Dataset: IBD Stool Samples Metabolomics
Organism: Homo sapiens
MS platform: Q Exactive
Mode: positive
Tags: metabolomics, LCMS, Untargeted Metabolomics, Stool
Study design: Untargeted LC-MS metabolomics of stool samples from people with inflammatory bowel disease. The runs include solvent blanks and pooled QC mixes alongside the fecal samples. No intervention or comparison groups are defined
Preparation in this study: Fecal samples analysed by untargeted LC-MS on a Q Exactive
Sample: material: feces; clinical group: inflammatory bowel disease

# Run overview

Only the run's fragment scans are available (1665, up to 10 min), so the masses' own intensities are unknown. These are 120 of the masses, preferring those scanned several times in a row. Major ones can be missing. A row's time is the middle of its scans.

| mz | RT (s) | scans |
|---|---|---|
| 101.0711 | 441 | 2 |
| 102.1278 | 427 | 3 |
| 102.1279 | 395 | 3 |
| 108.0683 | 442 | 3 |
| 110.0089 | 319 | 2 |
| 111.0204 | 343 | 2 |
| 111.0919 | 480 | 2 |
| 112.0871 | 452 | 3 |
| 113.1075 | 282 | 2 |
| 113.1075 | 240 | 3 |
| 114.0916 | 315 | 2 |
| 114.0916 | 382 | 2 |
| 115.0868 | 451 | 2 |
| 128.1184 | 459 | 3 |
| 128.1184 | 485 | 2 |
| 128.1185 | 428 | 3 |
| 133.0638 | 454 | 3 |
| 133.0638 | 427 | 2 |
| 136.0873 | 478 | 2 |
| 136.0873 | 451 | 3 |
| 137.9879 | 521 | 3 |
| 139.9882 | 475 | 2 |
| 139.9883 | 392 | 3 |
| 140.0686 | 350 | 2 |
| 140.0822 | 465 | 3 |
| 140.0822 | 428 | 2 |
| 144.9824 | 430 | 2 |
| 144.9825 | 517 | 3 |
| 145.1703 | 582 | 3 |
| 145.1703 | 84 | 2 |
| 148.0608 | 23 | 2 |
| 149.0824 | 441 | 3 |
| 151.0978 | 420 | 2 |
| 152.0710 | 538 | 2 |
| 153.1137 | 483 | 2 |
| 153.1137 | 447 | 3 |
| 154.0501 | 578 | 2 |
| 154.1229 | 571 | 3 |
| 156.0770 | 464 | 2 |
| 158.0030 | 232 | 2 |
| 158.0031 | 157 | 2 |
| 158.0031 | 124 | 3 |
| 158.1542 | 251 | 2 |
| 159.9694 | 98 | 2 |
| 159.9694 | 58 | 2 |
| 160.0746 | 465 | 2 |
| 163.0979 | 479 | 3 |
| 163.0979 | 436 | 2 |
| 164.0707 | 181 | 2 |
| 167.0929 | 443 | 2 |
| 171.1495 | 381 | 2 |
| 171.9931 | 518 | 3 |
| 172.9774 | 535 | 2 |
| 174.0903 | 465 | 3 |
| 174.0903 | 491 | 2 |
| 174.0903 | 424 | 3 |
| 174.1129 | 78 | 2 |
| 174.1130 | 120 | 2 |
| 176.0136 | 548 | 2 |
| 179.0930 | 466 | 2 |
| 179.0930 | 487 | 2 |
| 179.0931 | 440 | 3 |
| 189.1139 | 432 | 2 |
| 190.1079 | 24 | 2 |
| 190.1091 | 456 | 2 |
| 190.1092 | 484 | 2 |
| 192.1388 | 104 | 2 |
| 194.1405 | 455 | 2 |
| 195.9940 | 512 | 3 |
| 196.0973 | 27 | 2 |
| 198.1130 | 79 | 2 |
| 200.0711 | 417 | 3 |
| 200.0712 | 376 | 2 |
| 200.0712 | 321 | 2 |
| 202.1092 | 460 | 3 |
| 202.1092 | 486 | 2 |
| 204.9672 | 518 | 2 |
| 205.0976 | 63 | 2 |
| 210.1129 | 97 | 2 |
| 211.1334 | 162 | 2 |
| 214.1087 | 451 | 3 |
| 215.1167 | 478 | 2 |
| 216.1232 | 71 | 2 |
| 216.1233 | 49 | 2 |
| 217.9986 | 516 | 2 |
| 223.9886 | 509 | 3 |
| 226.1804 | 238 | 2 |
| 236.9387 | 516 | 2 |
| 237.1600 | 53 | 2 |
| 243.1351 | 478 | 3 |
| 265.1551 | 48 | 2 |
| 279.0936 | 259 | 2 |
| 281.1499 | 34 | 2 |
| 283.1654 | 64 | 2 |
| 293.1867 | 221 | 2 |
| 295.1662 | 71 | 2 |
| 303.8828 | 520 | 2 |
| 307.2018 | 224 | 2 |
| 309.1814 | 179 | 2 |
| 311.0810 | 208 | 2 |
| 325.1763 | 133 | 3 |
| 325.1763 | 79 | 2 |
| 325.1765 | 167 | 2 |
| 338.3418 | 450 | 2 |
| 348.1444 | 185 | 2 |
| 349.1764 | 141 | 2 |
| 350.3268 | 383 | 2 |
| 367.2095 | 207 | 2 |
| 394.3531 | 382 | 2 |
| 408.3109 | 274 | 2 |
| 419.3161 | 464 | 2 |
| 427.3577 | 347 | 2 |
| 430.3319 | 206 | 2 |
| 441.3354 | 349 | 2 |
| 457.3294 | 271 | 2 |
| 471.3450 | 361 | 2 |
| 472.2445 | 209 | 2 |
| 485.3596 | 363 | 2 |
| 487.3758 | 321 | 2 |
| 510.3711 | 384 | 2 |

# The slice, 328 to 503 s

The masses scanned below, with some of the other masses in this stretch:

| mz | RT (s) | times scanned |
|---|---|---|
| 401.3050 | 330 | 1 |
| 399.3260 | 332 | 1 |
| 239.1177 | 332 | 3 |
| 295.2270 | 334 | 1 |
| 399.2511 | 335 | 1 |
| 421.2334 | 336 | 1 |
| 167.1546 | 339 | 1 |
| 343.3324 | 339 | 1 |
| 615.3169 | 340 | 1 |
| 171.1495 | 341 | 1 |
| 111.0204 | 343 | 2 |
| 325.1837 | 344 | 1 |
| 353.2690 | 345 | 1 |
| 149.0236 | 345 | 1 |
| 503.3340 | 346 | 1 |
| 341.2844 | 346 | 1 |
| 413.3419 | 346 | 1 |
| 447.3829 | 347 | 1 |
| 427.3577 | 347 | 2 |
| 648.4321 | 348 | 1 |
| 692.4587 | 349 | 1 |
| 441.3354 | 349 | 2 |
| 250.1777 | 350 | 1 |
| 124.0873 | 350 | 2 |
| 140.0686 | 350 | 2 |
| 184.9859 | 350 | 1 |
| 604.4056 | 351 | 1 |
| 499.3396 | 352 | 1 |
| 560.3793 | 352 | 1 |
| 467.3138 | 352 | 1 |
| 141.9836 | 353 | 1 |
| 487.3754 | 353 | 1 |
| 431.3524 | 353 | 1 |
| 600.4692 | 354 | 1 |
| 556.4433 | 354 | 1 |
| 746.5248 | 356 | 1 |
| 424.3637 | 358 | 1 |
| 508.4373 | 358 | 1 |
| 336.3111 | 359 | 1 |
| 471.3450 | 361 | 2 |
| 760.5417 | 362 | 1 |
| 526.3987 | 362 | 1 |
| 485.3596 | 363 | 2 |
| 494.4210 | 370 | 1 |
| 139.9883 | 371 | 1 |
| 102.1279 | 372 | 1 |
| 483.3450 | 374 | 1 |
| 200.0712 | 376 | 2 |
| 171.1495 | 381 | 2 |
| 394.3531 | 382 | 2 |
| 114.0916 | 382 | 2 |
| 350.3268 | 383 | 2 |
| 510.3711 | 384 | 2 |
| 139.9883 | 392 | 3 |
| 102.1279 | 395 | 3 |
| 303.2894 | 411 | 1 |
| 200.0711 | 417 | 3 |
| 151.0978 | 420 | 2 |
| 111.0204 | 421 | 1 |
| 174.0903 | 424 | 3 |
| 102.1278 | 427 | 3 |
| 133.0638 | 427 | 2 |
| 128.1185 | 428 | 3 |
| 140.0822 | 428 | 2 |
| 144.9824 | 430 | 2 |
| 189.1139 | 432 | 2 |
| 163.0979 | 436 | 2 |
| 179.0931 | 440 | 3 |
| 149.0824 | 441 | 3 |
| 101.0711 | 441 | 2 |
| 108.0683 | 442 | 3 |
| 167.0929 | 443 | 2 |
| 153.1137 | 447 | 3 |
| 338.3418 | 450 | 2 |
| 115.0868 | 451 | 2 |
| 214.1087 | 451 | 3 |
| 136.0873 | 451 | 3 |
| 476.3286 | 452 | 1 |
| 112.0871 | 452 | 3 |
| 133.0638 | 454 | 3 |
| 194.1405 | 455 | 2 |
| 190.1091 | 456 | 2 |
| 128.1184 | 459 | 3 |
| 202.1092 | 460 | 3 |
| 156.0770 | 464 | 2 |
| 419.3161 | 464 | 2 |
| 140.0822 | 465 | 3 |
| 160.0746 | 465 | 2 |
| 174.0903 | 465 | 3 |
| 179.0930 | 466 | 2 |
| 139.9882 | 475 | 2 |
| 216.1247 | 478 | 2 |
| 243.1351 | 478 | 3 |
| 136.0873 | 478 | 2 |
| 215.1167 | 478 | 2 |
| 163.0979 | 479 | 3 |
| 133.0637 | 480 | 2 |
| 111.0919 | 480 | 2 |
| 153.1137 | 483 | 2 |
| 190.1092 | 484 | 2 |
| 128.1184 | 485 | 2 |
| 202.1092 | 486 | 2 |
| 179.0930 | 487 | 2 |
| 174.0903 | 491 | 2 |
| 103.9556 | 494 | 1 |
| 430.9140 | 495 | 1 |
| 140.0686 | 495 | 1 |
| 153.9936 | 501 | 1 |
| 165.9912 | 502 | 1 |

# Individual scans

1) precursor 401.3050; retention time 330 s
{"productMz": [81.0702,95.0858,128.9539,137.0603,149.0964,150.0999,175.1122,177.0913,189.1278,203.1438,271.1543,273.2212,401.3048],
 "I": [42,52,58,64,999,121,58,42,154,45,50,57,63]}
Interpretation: C26H41O3+; most likely C26H40O3 as [M+H]+. No structure assigned.
Peak assignments:
- 81.0702 C6H9+
- 95.0858 C7H11+
- 137.0603 C8H9O2+
- 149.0964 C10H13O+
- 175.1122 C12H15O+
- 177.0913 C11H13O2+
- 189.1278 C13H17O+
- 203.1438 C14H19O+ loss of C12H22O2
- 273.2212 C19H29O+ loss of C7H12O2
- 401.3048 C26H41O3+ (precursor)
Candidates for C26H40O3 [M+H]+, with the chance of each:
- CC(=CCCC1(C)CCc2c(C)cc(C)c(C)c2O1)CCCC(C)CCC(=O)O (in silico) 10%
- something else 90%

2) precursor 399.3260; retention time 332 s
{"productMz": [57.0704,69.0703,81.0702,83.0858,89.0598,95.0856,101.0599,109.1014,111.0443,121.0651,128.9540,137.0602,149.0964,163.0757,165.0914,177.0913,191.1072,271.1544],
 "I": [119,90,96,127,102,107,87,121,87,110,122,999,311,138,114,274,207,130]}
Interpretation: C27H43O2+; most likely C27H42O2 as [M+H]+. No structure assigned. Class: Prenol lipids.
Peak assignments:
- 57.0704 C4H9+
- 69.0703 C5H9+
- 81.0702 C6H9+
- 83.0858 C6H11+
- 95.0856 C7H11+
- 101.0599 C5H9O2+
- 109.1014 C8H13+
- 111.0443 C6H7O2+
- 121.0651 C8H9O+
- 137.0602 C8H9O2+
- 149.0964 C10H13O+
- 163.0757 C10H11O2+
- 165.0914 C10H13O2+
- 177.0913 C11H13O2+
- 191.1072 C12H15O2+
Candidates for C27H42O2 [M+H]+, with the chance of each:
- CC(C)=CCCC(C)=CCCC(C)CCCC1(C)CCc2cc(O)cc(C)c2O1 42%
- something else 58%

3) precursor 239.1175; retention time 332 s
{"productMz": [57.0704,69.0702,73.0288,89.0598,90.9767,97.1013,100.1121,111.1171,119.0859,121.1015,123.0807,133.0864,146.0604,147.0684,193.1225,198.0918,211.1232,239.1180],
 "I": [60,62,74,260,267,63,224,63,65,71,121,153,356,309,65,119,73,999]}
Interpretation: Ion formula probably C15H15N2O+. A better scan would help confirm this.

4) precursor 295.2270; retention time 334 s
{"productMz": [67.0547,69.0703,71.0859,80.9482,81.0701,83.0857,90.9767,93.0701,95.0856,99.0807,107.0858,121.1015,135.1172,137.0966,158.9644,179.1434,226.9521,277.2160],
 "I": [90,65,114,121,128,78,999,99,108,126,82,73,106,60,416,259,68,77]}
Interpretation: C18H31O3+; most likely C18H30O3 as [M+H]+. No structure assigned. Some main peaks are unassigned, so the spectrum may be mixed.

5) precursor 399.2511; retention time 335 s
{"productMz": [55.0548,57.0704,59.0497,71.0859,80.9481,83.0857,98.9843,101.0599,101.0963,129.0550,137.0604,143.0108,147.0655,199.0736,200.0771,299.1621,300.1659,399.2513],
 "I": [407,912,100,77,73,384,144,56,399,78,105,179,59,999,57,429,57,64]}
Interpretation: C18H39O7P, seen as [M+H]+; assigned to Tri(butoxyethyl)phosphate, CCCCOCCOP(=O)(OCCOCCCC)OCCOCCCC. Class: Organic phosphoric acids and derivatives.
Peak assignments:
- 55.0548 C4H7+
- 57.0704 C4H9+ from *CCCC
- 59.0497 C3H7O+
- 71.0859 C5H11+
- 83.0857 C6H11+
- 98.9843 H4O4P+
- 101.0599 C5H9O2+
- 101.0963 C6H13O+ from *CCOCCCC
- 129.0550 C6H9O3+
- 137.0604 C8H9O2+
- 143.0108 C2H8O5P+
- 147.0655 C6H11O4+
- 199.0736 C6H16O5P+
- 299.1621 C12H28O6P+ from *OP(=O)(OCCOCCCC)OCCOCCCC
- 399.2513 C18H40O7P+ (precursor)
Candidates for C18H39O7P [M+H]+, with the chance of each:
- Tri(butoxyethyl)phosphate, CCCCOCCOP(=O)(OCCOCCCC)OCCOCCCC 95%
- something else 5%

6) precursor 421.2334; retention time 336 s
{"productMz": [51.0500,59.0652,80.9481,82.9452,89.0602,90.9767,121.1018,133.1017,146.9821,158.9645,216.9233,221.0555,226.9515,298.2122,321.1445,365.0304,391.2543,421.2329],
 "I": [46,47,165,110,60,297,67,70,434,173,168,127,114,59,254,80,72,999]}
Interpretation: Elutes with scan 5, and the two masses fit one molecule, C18H39O7P, as [M+H]+ there and [M+Na]+ here. [M+Na]+ of C18H39O7P, probably Tri(butoxyethyl)phosphate, CCCCOCCOP(=O)(OCCOCCCC)OCCOCCCC.

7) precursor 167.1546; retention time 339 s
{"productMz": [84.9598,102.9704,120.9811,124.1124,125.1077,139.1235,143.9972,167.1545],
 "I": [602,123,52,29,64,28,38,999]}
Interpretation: Ion formula probably C10H19N2+. This spectrum alone may not be enough to confirm it.

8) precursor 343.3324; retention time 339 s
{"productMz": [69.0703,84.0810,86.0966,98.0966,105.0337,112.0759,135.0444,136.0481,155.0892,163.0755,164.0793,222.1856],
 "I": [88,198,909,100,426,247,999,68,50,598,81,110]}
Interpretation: Ion formula probably C20H43N2O2+. This spectrum alone may not be enough to confirm it.

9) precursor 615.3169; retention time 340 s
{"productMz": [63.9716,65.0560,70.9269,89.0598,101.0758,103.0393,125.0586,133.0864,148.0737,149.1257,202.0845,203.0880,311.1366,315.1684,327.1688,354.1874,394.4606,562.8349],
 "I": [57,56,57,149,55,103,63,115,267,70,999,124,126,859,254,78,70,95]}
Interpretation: C33H44N4NaO6+; most likely C33H44N4O6 as [M+Na]+. No structure assigned. Class: Tetrapyrroles and derivatives.
Peak assignments:
- 103.0393 C4H7O3+
- 148.0737 C7H11NNaO+
- 202.0845 C10H13NNaO2+
- 315.1684 C16H24N2NaO3+
- 327.1688 C17H24N2NaO3+
Candidates for C33H44N4O6 [M+Na]+, with the chance of each:
- C=CC1=C(C)C(Cc2[nH]c(CC3=C(CCC(=O)O)C(C)C(=CC4NC(=O)C(C)C4CC)N3)c(CCC(=O)O)c2C)NC1=O 14%
- something else 86%

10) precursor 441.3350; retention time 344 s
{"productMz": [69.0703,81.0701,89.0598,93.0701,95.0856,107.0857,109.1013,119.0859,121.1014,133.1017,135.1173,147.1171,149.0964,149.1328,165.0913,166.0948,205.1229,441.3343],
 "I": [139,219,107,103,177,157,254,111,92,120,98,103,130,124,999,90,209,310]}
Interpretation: Tentatively 13'-hydroxy-alpha-tocotrienol, CC(=CCCC(C)=CCCC(C)=CCCC1(C)CCc2c(C)c(O)c(C)c(C)c2O1)CO or a related isomer (C29H44O3, [M+H]+). Class: Prenol lipids.
Peak assignments:
- 69.0703 C5H9+
- 81.0701 C6H9+
- 93.0701 C7H9+
- 95.0856 C7H11+
- 107.0857 C8H11+
- 109.1013 C8H13+
- 119.0859 C9H11+
- 121.1014 C9H13+
- 133.1017 C10H13+
- 135.1173 C10H15+
- 147.1171 C11H15+
- 149.0964 C10H13O+
- 149.1328 C11H17+
- 165.0913 C10H13O2+
- 205.1229 C13H17O2+
- 441.3343 C29H45O3+ (precursor)
Candidates for C29H44O3 [M+H]+, with the chance of each:
- 13'-hydroxy-alpha-tocotrienol, CC(=CCCC(C)=CCCC(C)=CCCC1(C)CCc2c(C)c(O)c(C)c(C)c2O1)CO 34%
- Vatiquinone, CC(C)=CCCC(C)=CCCC(C)=CCCC(C)(O)CCC1=C(C)C(=O)C(C)=C(C)C1=O 6%
- something else 60%

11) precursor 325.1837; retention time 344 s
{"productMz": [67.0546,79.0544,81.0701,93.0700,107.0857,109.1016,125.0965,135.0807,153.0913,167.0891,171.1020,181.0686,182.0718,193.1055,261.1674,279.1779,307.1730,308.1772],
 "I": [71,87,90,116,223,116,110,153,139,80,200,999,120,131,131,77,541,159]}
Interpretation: The ion is C18H29O3S+. Class: Organooxygen compounds.
Peak assignments:
- 67.0546 C5H7+
- 79.0544 C6H7+
- 81.0701 C6H9+
- 93.0700 C7H9+
- 107.0857 C8H11+
- 109.1016 C8H13+
- 125.0965 C8H13O+
- 135.0807 C9H11O+ loss of C9H18O2S
- 153.0913 C9H13O2+ loss of C9H16OS
- 167.0891 C10H15S+ loss of C8H14O3
- 171.1020 C9H15O3+ loss of C9H14S
- 181.0686 C10H13OS+ loss of C8H16O2
- 193.1055 C12H17S+ loss of C6H12O3
- 261.1674 C17H25S+ loss of CH2O2 + H2O
- 279.1779 C17H27OS+ loss of CH2O2
- 307.1730 C18H27O2S+ loss of H2O

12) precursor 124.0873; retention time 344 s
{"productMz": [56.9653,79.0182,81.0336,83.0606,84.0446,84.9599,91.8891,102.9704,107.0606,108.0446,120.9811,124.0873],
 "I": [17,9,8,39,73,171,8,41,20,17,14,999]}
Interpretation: Ion formula probably C6H10N3+. This spectrum alone may not be enough to confirm it.

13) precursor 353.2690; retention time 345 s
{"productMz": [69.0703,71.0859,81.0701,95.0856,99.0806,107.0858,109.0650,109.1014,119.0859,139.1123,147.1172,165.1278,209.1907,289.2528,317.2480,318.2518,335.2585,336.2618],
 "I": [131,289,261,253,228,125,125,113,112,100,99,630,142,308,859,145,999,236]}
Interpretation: Level 3: related to FA 18:2;O, with +C3H4O (+56.0262 Da). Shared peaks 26, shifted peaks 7. So [M+H]+ of C21H36O4. The scaffold is a hypothesis.
Peak assignments:
- 69.0703 C5H9+
- 71.0859 C5H11+
- 81.0701 C6H9+
- 95.0856 C7H11+
- 99.0806 C6H11O+
- 107.0858 C8H11+
- 109.1014 C8H13+
- 119.0859 C9H11+
- 139.1123 C9H15O+
- 147.1172 C11H15+
- 165.1278 C11H17O+ loss of C10H20O3
- 289.2528 C20H33O+ loss of CH2O2 + H2O
- 317.2480 C21H33O2+ loss of 2 H2O
- 335.2585 C21H35O3+ loss of H2O

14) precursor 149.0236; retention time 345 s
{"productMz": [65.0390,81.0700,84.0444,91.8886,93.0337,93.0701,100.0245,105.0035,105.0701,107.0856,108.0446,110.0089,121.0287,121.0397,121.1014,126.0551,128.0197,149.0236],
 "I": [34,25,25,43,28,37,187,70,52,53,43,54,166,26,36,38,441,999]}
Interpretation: The ion is C8H5O3+. A better scan would help confirm this.

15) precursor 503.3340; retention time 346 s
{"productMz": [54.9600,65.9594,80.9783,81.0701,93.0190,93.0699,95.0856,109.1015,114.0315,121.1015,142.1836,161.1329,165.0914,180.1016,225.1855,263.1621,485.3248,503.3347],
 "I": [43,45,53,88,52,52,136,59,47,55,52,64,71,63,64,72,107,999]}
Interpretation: Ion formula probably C28H48NaO6+. A better scan would help confirm this.
Peak assignments:
- 81.0701 C6H9+
- 93.0190 C2H5O4+
- 93.0699 C7H9+
- 95.0856 C7H11+
- 109.1015 C8H13+
- 121.1015 C9H13+
- 161.1329 C12H17+
- 165.0914 C10H13O2+
- 225.1855 C14H25O2+
- 263.1621 C14H24NaO3+
- 485.3248 C28H46NaO5+ loss of H2O
- 503.3347 C28H48NaO6+ (precursor)

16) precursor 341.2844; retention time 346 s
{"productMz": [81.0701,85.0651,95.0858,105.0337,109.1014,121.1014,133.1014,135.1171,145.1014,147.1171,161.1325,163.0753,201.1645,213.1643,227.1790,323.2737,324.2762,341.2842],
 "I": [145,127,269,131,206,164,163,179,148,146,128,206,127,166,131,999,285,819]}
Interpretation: The ion is C24H37O+. Class: Steroids and steroid derivatives.
Peak assignments:
- 81.0701 C6H9+
- 85.0651 C5H9O+
- 95.0858 C7H11+
- 105.0337 C7H5O+
- 109.1014 C8H13+
- 121.1014 C9H13+
- 133.1014 C10H13+
- 135.1171 C10H15+
- 145.1014 C11H13+ loss of C13H24O
- 147.1171 C11H15+ loss of C13H22O
- 161.1325 C12H17+ loss of C12H20O
- 201.1645 C15H21+ loss of C9H16O
- 213.1643 C16H21+ loss of C8H16O
- 227.1790 C17H23+ loss of C7H14O
- 323.2737 C24H35+ loss of H2O
- 341.2842 C24H37O+ (precursor)

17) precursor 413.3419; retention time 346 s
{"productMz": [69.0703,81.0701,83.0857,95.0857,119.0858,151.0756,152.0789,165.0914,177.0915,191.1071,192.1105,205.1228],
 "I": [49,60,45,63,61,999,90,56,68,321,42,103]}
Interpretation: Tentatively CC(C)=CCCC(C)CCCC(C)=CCCC1(C)CCc2cc(O)c(C)c(C)c2O1 or a related isomer (C28H44O2, [M+H]+). Class: Prenol lipids.
Peak assignments:
- 69.0703 C5H9+
- 81.0701 C6H9+
- 83.0857 C6H11+
- 95.0857 C7H11+
- 119.0858 C9H11+
- 151.0756 C9H11O2+
- 165.0914 C10H13O2+
- 177.0915 C11H13O2+
- 191.1071 C12H15O2+
- 205.1228 C13H17O2+
Candidates for C28H44O2 [M+H]+, with the chance of each:
- CC(C)=CCCC(C)CCCC(C)=CCCC1(C)CCc2cc(O)c(C)c(C)c2O1 31%
- CC(=CCCC1(C)CCc2c(C)c(O)cc(C)c2O1)CCC=C(C)CCCC(C)C 18%
- C=CC(C(C)CCC=C(C)CCCC(C)C)C1(C)CCc2c(C)c(O)cc(C)c2O1 4%
- something else 47%

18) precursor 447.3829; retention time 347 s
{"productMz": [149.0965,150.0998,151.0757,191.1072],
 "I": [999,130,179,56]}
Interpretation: Formula candidates: C29H51O3+ 0.63. If C29H51O3+: peaks explained: 191.1072 C12H15O2+, 151.0757 C9H11O2+, 149.0965 C10H13O+.

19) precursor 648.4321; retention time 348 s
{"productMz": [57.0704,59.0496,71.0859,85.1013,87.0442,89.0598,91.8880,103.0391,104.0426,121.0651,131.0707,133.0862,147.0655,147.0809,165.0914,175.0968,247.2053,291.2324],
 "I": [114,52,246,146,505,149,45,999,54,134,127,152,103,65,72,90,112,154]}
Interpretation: Level 3: related to the [M+NH4]+ ion of Nonoxynol-9, CCCCCCCCCc1ccc(OCCOCCOCCOCCOCCOCCOCCOCCOCCO)cc1, with +O -H2 (+13.9793 Da). 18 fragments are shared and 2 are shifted. Ion C33H62NO11+, neutral C33H58O11. Treat the relationship as a lead only.
Peak assignments:
- 57.0704 C4H9+
- 71.0859 C5H11+
- 85.1013 C6H13+
- 87.0442 C4H7O2+
- 89.0598 C4H9O2+
- 103.0391 C4H7O3+
- 121.0651 C8H9O+
- 131.0707 C6H11O3+
- 133.0862 C6H13O3+
- 147.0655 C6H11O4+
- 147.0809 C10H11O+
- 165.0914 C10H13O2+
- 175.0968 C8H15O4+
- 247.2053 C17H27O+
- 291.2324 C19H31O2+

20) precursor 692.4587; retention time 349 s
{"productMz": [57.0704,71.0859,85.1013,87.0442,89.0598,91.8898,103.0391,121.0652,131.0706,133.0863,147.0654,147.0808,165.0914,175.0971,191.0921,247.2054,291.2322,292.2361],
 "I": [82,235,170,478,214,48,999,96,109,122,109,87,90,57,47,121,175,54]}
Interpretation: Tentatively CCCCCCCCCc1ccc(OCCOCCOCCOCCOCCOCCOCCOCCOCCOCC(=O)O)cc1 or a related isomer (C35H62O12, [M+NH4]+).
Peak assignments:
- 57.0704 C4H9+
- 71.0859 C5H11+
- 85.1013 C6H13+
- 87.0442 C4H7O2+
- 89.0598 C4H9O2+
- 103.0391 C4H7O3+
- 121.0652 C8H9O+
- 131.0706 C6H11O3+
- 133.0863 C6H13O3+
- 147.0654 C6H11O4+
- 147.0808 C10H11O+
- 165.0914 C10H13O2+
- 175.0971 C8H15O4+
- 191.0921 C8H15O5+
- 247.2054 C17H27O+
- 291.2322 C19H31O2+
Candidates for C35H62O12 [M+NH4]+, with the chance of each:
- CCCCCCCCCc1ccc(OCCOCCOCCOCCOCCOCCOCCOCCOCCOCC(=O)O)cc1 42%
- CCC(C)CCC(CC)c1ccc(OCCOCCOCCOCCOCCOCCOCCOCCOCCOCC(=O)O)cc1 6%
- something else 52%

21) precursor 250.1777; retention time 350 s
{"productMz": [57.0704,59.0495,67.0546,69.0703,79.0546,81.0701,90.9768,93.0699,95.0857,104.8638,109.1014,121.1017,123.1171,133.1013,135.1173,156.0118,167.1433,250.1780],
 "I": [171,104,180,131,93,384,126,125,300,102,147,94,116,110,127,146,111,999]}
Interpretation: The ion is C13H25NNaO2+. This ion alone may not settle the call.
Peak assignments:
- 57.0704 C4H9+ loss of C9H16NNaO2
- 59.0495 C3H7O+ loss of C10H18NNaO
- 67.0546 C5H7+ loss of C8H18NNaO2
- 69.0703 C5H9+ loss of C8H16NNaO2
- 79.0546 C6H7+
- 81.0701 C6H9+ loss of C7H16NNaO2
- 93.0699 C7H9+
- 95.0857 C7H11+ loss of C6H14NNaO2
- 109.1014 C8H13+ loss of C5H12NNaO2
- 121.1017 C9H13+
- 123.1171 C9H15+ loss of C4H10NNaO2
- 133.1013 C10H13+
- 135.1173 C10H15+
- 167.1433 C11H19O+ loss of C2H6NNaO
- 250.1780 C13H25NNaO2+ (precursor)

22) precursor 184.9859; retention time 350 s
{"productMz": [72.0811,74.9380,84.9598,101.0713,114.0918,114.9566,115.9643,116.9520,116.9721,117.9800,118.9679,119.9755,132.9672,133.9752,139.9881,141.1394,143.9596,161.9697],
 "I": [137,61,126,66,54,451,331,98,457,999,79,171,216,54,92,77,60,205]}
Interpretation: Likely inorganic or metal-containing ion. A better scan would help confirm this.

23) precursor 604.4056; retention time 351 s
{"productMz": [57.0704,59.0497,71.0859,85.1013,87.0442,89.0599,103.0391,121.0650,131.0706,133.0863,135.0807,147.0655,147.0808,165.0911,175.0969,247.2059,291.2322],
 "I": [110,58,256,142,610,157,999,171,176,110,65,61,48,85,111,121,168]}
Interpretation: Tentatively CCCCCCCCCc1ccc(OCCOCCOCCOCCOCCOCCOCCOCC(=O)O)cc1 or a related isomer (C31H54O10, [M+NH4]+). Class: Phenol ethers.
Peak assignments:
- 57.0704 C4H9+
- 59.0497 C3H7O+
- 71.0859 C5H11+
- 85.1013 C6H13+
- 87.0442 C4H7O2+
- 89.0599 C4H9O2+
- 103.0391 C4H7O3+
- 121.0650 C8H9O+
- 131.0706 C6H11O3+
- 133.0863 C6H13O3+
- 135.0807 C9H11O+
- 147.0655 C6H11O4+
- 147.0808 C10H11O+
- 165.0911 C10H13O2+
- 175.0969 C8H15O4+
- 247.2059 C17H27O+
- 291.2322 C19H31O2+
Candidates for C31H54O10 [M+NH4]+, with the chance of each:
- CCCCCCCCCc1ccc(OCCOCCOCCOCCOCCOCCOCCOCC(=O)O)cc1 39%
- CCC(C)CCC(CC)c1ccc(OCCOCCOCCOCCOCCOCCOCCOCC(=O)O)cc1 5%
- CCCCCCC(C)(C)c1ccc(OCCOCCOCCOCCOCCOCCOCCOCC(=O)O)cc1 (in silico) 3%
- something else 53%

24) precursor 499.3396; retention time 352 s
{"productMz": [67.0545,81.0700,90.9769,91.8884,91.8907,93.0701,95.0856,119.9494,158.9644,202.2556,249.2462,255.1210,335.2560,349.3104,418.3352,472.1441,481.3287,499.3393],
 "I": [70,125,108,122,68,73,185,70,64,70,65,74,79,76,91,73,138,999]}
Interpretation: The ion is C29H48NaO5+. A better scan would help confirm this.

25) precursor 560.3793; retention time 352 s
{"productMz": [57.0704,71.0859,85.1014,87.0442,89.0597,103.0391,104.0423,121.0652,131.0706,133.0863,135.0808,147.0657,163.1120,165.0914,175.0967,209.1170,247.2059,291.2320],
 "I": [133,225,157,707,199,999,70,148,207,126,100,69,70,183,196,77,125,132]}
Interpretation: Tentatively CCCCCCCCCc1ccc(OCCOCCOCCOCCOCCOCCOCC(=O)O)cc1 or a related isomer (C29H50O9, [M+NH4]+).
Peak assignments:
- 57.0704 C4H9+
- 71.0859 C5H11+
- 85.1014 C6H13+
- 87.0442 C4H7O2+
- 89.0597 C4H9O2+
- 103.0391 C4H7O3+
- 121.0652 C8H9O+
- 131.0706 C6H11O3+
- 133.0863 C6H13O3+
- 135.0808 C9H11O+
- 147.0657 C6H11O4+
- 163.1120 C11H15O+
- 165.0914 C10H13O2+
- 175.0967 C8H15O4+
- 209.1170 C12H17O3+
- 247.2059 C17H27O+
- 291.2320 C19H31O2+
Candidates for C29H50O9 [M+NH4]+, with the chance of each:
- CCCCCCCCCc1ccc(OCCOCCOCCOCCOCCOCCOCC(=O)O)cc1 36%
- CCC(C)CCC(CC)c1ccc(OCCOCCOCCOCCOCCOCCOCC(=O)O)cc1 8%
- something else 56%

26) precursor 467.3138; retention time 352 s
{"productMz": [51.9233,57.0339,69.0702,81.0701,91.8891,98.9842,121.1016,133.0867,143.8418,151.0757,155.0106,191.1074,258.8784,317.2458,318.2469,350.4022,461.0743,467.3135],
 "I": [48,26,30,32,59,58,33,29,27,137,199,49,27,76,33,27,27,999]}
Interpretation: Ion formula probably C28H44NaO4+.
Peak assignments:
- 57.0339 C3H5O+
- 69.0702 C5H9+
- 81.0701 C6H9+
- 121.1016 C9H13+
- 151.0757 C9H11O2+
- 191.1074 C12H15O2+
- 317.2458 C19H34NaO2+ loss of C9H10O2
- 467.3135 C28H44NaO4+ (precursor)

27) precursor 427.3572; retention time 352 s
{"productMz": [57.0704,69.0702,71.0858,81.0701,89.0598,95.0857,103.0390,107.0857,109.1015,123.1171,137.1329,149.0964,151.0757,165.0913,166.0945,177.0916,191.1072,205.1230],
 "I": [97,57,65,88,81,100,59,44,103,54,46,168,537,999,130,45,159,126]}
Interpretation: C29H47O2+; most likely C29H46O2 as [M+H]+. No structure assigned.
Peak assignments:
- 57.0704 C4H9+
- 69.0702 C5H9+
- 71.0858 C5H11+
- 81.0701 C6H9+
- 95.0857 C7H11+
- 107.0857 C8H11+
- 109.1015 C8H13+
- 123.1171 C9H15+
- 137.1329 C10H17+
- 149.0964 C10H13O+
- 151.0757 C9H11O2+
- 165.0913 C10H13O2+
- 177.0916 C11H13O2+
- 191.1072 C12H15O2+
- 205.1230 C13H17O2+
Candidates for C29H46O2 [M+H]+, with the chance of each:
- CC(C)=CCCC(C)=CCCC(C)CCCC1(C)CCc2c(C)c(O)c(C)c(C)c2O1 27%
- CC(C)=CCCC(C)=CCCC(C)=CCCC(C)CCc1c(C)c(O)c(C)c(C)c1O 7%
- CCCCCC=CCC=CCCCCCCCC1(C)CCc2cc(O)c(C)c(C)c2O1 5%
- something else 61%

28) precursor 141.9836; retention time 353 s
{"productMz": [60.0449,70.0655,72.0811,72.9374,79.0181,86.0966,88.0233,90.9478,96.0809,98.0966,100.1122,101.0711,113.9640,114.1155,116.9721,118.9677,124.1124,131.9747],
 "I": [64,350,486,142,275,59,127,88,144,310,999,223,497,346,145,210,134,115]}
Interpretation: Low-mass fragments fit 79.0181 C5H3O+.

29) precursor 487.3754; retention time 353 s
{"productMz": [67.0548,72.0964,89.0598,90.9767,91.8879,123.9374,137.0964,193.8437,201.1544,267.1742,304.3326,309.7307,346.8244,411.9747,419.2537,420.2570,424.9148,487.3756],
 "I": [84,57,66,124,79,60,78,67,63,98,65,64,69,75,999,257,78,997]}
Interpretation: Ion formula probably C26H51N2O6+. This ion alone may not settle the call. Some main peaks are unassigned, so the spectrum may be mixed.

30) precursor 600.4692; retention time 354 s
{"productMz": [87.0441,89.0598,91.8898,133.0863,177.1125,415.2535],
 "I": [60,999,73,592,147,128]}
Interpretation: [M+NH4]+ of C30H62O10; probably Polidocanol, CCCCCCCCCCCCOCCOCCOCCOCCOCCOCCOCCOCCOCCO or a near isomer. Class: Organooxygen compounds.
Peak assignments:
- 87.0441 C4H7O2+
- 89.0598 C4H9O2+
- 133.0863 C6H13O3+
- 177.1125 C8H17O4+
- 415.2535 C18H39O10+ loss of C12H27N

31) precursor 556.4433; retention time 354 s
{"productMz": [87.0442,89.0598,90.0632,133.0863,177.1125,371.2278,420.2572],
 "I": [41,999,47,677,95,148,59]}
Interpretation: [M+NH4]+ of C28H58O9; probably Octaethylene glycol monododecyl ether, CCCCCCCCCCCCOCCOCCOCCOCCOCCOCCOCCOCCO or a near isomer. Class: Organooxygen compounds.
Peak assignments:
- 87.0442 C4H7O2+
- 89.0598 C4H9O2+
- 133.0863 C6H13O3+
- 177.1125 C8H17O4+
- 371.2278 C16H35O9+ loss of C12H27N

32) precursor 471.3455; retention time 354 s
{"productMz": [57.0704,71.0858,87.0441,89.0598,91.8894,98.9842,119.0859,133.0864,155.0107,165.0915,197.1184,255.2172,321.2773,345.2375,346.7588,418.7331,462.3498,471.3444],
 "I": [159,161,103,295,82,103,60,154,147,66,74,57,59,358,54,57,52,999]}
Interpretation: Low-mass fragments fit 165.0915 C10H13O2+, 133.0864 C6H13O3+, 119.0859 C9H11+, 89.0598 C4H9O2+, 87.0441 C4H7O2+, 71.0858 C5H11+, 57.0704 C4H9+. Commonly read as 133.0864 (polyethylene glycol unit), 89.0598 (polyethylene glycol unit), though other structures fit.

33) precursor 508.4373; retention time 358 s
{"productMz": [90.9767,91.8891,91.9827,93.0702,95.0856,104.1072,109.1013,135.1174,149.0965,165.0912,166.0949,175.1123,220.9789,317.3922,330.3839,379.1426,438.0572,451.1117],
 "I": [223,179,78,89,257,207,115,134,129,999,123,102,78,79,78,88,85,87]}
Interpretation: Ion formula probably C31H58NO4+.
Peak assignments:
- 93.0702 C7H9+
- 95.0856 C7H11+
- 104.1072 C5H14NO+
- 109.1013 C8H13+
- 135.1174 C10H15+
- 149.0965 C10H13O+
- 165.0912 C10H13O2+
- 175.1123 C12H15O+

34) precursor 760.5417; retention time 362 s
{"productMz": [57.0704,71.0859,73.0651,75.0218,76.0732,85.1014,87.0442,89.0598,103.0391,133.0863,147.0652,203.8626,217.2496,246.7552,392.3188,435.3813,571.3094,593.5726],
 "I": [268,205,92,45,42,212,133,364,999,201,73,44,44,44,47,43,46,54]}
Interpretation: Tentatively CCCCCCCCCCCCCOCCOCCOCCOCCOCCOCCOCCOCCOCCOCCOCCOCC(=O)O or a related isomer (C37H74O14, [M+NH4]+). Class: Carboxylic acids and derivatives.
Peak assignments:
- 57.0704 C4H9+
- 71.0859 C5H11+
- 73.0651 C4H9O+
- 85.1014 C6H13+
- 87.0442 C4H7O2+
- 89.0598 C4H9O2+
- 103.0391 C4H7O3+
- 133.0863 C6H13O3+
- 147.0652 C6H11O4+

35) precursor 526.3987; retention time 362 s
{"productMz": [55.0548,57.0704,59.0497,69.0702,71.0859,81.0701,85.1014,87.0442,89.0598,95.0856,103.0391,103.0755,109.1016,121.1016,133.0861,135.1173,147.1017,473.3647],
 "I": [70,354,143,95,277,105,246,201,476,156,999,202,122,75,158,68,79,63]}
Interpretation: Tentatively CCCCCCCCCCCCOCCOCCOCCOCCOCCOCCOCC(=O)O or a related isomer (C26H52O9, [M+NH4]+). Class: Carboxylic acids and derivatives.
Peak assignments:
- 55.0548 C4H7+
- 57.0704 C4H9+
- 59.0497 C3H7O+
- 69.0702 C5H9+
- 71.0859 C5H11+
- 81.0701 C6H9+
- 85.1014 C6H13+
- 87.0442 C4H7O2+
- 89.0598 C4H9O2+
- 95.0856 C7H11+
- 103.0391 C4H7O3+
- 103.0755 C5H11O2+
- 109.1016 C8H13+
- 121.1016 C9H13+
- 133.0861 C6H13O3+
- 135.1173 C10H15+
- 147.1017 C7H15O3+

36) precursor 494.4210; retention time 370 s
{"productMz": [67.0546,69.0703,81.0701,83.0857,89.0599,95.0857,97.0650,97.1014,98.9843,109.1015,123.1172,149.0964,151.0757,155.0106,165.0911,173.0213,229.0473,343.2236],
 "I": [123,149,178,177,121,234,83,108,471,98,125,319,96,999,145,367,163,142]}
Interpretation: Low-mass fragments fit 149.0964 C10H13O+, 123.1172 C9H15+, 109.1015 C8H13+, 97.1014 C7H13+, 97.0650 C6H9O+, 95.0857 C7H11+, 89.0599 C4H9O2+, 83.0857 C6H11+, 81.0701 C6H9+, 69.0703 C5H9+, 67.0546 C5H7+.

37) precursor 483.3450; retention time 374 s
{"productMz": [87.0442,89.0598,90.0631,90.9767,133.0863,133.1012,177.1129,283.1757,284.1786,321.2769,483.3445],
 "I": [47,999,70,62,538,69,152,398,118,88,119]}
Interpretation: C29H48NaO4+; most likely C29H48O4 as [M+Na]+. No structure assigned. Class: Prenol lipids. This ion alone may not settle the call.
Peak assignments:
- 87.0442 C4H7O2+
- 133.1012 C10H13+
- 321.2769 C19H38NaO2+ loss of C10H10O2
- 483.3445 C29H48NaO4+ (precursor)

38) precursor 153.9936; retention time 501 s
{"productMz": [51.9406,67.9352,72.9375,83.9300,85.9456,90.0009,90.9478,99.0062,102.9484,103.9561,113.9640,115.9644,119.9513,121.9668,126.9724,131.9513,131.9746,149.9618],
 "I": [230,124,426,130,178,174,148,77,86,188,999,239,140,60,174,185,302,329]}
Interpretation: Likely inorganic or metal-containing ion.

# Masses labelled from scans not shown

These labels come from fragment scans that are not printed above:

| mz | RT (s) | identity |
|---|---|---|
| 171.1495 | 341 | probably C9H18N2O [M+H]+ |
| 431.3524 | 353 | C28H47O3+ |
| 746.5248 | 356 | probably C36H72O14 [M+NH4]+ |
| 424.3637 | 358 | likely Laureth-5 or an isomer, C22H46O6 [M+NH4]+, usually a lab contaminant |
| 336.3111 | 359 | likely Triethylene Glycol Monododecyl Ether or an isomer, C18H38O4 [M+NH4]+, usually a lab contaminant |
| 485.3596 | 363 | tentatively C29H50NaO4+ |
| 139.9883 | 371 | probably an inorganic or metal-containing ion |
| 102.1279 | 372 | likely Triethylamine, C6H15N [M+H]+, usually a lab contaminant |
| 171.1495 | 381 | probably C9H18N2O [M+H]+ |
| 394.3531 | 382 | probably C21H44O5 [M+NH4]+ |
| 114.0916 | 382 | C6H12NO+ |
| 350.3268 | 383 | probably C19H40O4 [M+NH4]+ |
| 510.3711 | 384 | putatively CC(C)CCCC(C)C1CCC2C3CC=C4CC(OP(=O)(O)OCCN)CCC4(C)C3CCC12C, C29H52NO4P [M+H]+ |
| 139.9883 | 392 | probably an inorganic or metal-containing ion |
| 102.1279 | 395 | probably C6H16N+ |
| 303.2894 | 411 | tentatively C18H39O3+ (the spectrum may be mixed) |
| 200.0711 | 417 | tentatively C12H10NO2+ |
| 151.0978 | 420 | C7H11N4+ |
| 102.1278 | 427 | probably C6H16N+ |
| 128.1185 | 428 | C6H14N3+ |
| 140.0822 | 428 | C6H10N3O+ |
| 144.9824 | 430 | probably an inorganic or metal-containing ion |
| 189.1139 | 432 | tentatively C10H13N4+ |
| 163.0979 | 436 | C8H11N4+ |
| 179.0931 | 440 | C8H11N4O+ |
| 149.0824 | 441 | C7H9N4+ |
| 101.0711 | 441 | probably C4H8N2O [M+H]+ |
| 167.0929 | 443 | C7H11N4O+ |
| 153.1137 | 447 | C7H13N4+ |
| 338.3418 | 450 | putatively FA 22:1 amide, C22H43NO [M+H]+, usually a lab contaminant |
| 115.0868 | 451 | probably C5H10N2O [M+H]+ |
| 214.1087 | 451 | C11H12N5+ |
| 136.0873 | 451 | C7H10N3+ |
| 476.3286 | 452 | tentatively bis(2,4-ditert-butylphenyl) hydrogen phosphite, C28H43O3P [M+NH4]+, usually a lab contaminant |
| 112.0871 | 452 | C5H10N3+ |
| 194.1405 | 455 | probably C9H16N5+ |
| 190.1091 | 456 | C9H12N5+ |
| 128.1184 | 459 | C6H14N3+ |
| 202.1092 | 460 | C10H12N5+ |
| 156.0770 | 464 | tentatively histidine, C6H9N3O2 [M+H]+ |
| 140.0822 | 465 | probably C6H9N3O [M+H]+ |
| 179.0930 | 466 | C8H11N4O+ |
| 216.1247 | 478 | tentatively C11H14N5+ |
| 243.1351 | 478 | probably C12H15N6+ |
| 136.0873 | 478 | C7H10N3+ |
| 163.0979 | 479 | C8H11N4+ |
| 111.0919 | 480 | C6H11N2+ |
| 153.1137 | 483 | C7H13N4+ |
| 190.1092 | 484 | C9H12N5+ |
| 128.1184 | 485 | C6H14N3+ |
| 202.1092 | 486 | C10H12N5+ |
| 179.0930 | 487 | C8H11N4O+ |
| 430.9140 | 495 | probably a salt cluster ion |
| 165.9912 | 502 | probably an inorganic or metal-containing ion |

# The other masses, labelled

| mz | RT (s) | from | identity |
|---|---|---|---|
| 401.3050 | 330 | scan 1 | probably C26H40O3 [M+H]+ |
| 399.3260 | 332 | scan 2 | probably C27H42O2 [M+H]+ |
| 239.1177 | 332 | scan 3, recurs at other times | tentatively C15H15N2O+ (perhaps background, or a peak's tail) |
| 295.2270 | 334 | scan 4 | probably C18H30O3 [M+H]+ (the spectrum may be mixed) |
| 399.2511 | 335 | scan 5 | Tri(butoxyethyl)phosphate, C18H39O7P [M+H]+, usually a lab contaminant |
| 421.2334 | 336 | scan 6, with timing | probably [M+Na]+ of the molecule that gives 399.2511 (Tri(butoxyethyl)phosphate), usually a lab contaminant |
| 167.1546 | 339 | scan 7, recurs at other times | tentatively C10H19N2+ (perhaps background, or a peak's tail) |
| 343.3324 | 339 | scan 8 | tentatively C20H43N2O2+ |
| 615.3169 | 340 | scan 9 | probably C33H44N4O6 [M+Na]+ |
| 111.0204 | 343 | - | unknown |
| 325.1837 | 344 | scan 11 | C18H29O3S+ |
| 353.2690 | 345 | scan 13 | probably C21H36O4 [M+H]+ |
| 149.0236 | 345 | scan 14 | probably C8H5O3+ |
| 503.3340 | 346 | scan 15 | tentatively C28H48NaO6+ |
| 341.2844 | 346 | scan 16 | C24H37O+ |
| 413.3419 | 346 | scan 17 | tentatively CC(C)=CCCC(C)CCCC(C)=CCCC1(C)CCc2cc(O)c(C)c(C)c2O1 or an isomer, C28H44O2 [M+H]+ |
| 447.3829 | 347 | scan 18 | unknown |
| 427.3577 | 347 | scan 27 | probably C29H46O2 [M+H]+ |
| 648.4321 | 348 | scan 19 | probably C33H58O11 [M+NH4]+ |
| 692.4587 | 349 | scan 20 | tentatively CCCCCCCCCc1ccc(OCCOCCOCCOCCOCCOCCOCCOCCOCCOCC(=O)O)cc1 or an isomer, C35H62O12 [M+NH4]+, usually a lab contaminant |
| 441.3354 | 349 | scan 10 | tentatively 13'-hydroxy-alpha-tocotrienol or an isomer, C29H44O3 [M+H]+ |
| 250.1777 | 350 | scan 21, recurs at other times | probably C13H25NNaO2+ (perhaps background, or a peak's tail) |
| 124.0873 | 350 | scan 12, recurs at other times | tentatively C6H10N3+ (perhaps background, or a peak's tail) |
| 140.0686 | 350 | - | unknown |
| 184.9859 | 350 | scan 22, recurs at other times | probably an inorganic or metal-containing ion (perhaps background, or a peak's tail) |
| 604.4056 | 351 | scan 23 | tentatively CCCCCCCCCc1ccc(OCCOCCOCCOCCOCCOCCOCCOCC(=O)O)cc1 or an isomer, C31H54O10 [M+NH4]+, usually a lab contaminant |
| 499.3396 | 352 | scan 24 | probably C29H48NaO5+ |
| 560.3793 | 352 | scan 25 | tentatively CCCCCCCCCc1ccc(OCCOCCOCCOCCOCCOCCOCC(=O)O)cc1 or an isomer, C29H50O9 [M+NH4]+, usually a lab contaminant |
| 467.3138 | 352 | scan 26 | tentatively C28H44NaO4+ |
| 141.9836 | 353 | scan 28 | unknown |
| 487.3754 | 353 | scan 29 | tentatively C26H51N2O6+ (the spectrum may be mixed) |
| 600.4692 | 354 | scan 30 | likely Polidocanol or an isomer, C30H62O10 [M+NH4]+, usually a lab contaminant |
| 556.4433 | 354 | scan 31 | likely Octaethylene glycol monododecyl ether or an isomer, C28H58O9 [M+NH4]+, usually a lab contaminant |
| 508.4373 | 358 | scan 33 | tentatively C31H58NO4+ |
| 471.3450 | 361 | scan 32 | unknown |
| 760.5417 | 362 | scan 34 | tentatively CCCCCCCCCCCCCOCCOCCOCCOCCOCCOCCOCCOCCOCCOCCOCCOCC(=O)O or an isomer, C37H74O14 [M+NH4]+, usually a lab contaminant |
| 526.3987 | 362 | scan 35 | tentatively CCCCCCCCCCCCOCCOCCOCCOCCOCCOCCOCC(=O)O or an isomer, C26H52O9 [M+NH4]+, usually a lab contaminant |
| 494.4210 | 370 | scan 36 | unknown |
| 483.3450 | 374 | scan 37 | probably C29H48O4 [M+Na]+ |
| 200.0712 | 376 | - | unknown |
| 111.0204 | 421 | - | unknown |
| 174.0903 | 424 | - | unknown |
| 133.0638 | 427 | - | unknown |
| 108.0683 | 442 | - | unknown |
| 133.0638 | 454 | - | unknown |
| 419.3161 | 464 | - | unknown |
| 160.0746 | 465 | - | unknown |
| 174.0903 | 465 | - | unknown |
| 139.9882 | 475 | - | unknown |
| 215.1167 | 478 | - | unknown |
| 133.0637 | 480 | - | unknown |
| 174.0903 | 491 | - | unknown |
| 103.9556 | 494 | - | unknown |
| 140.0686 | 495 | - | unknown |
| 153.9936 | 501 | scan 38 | probably an inorganic or metal-containing ion |

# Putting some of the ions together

- At 335 s, 2 masses probably come from one molecule, Tri(butoxyethyl)phosphate (C18H39O7P), usually a lab contaminant: 399.2511 [M+H]+ and 421.2334 [M+Na]+.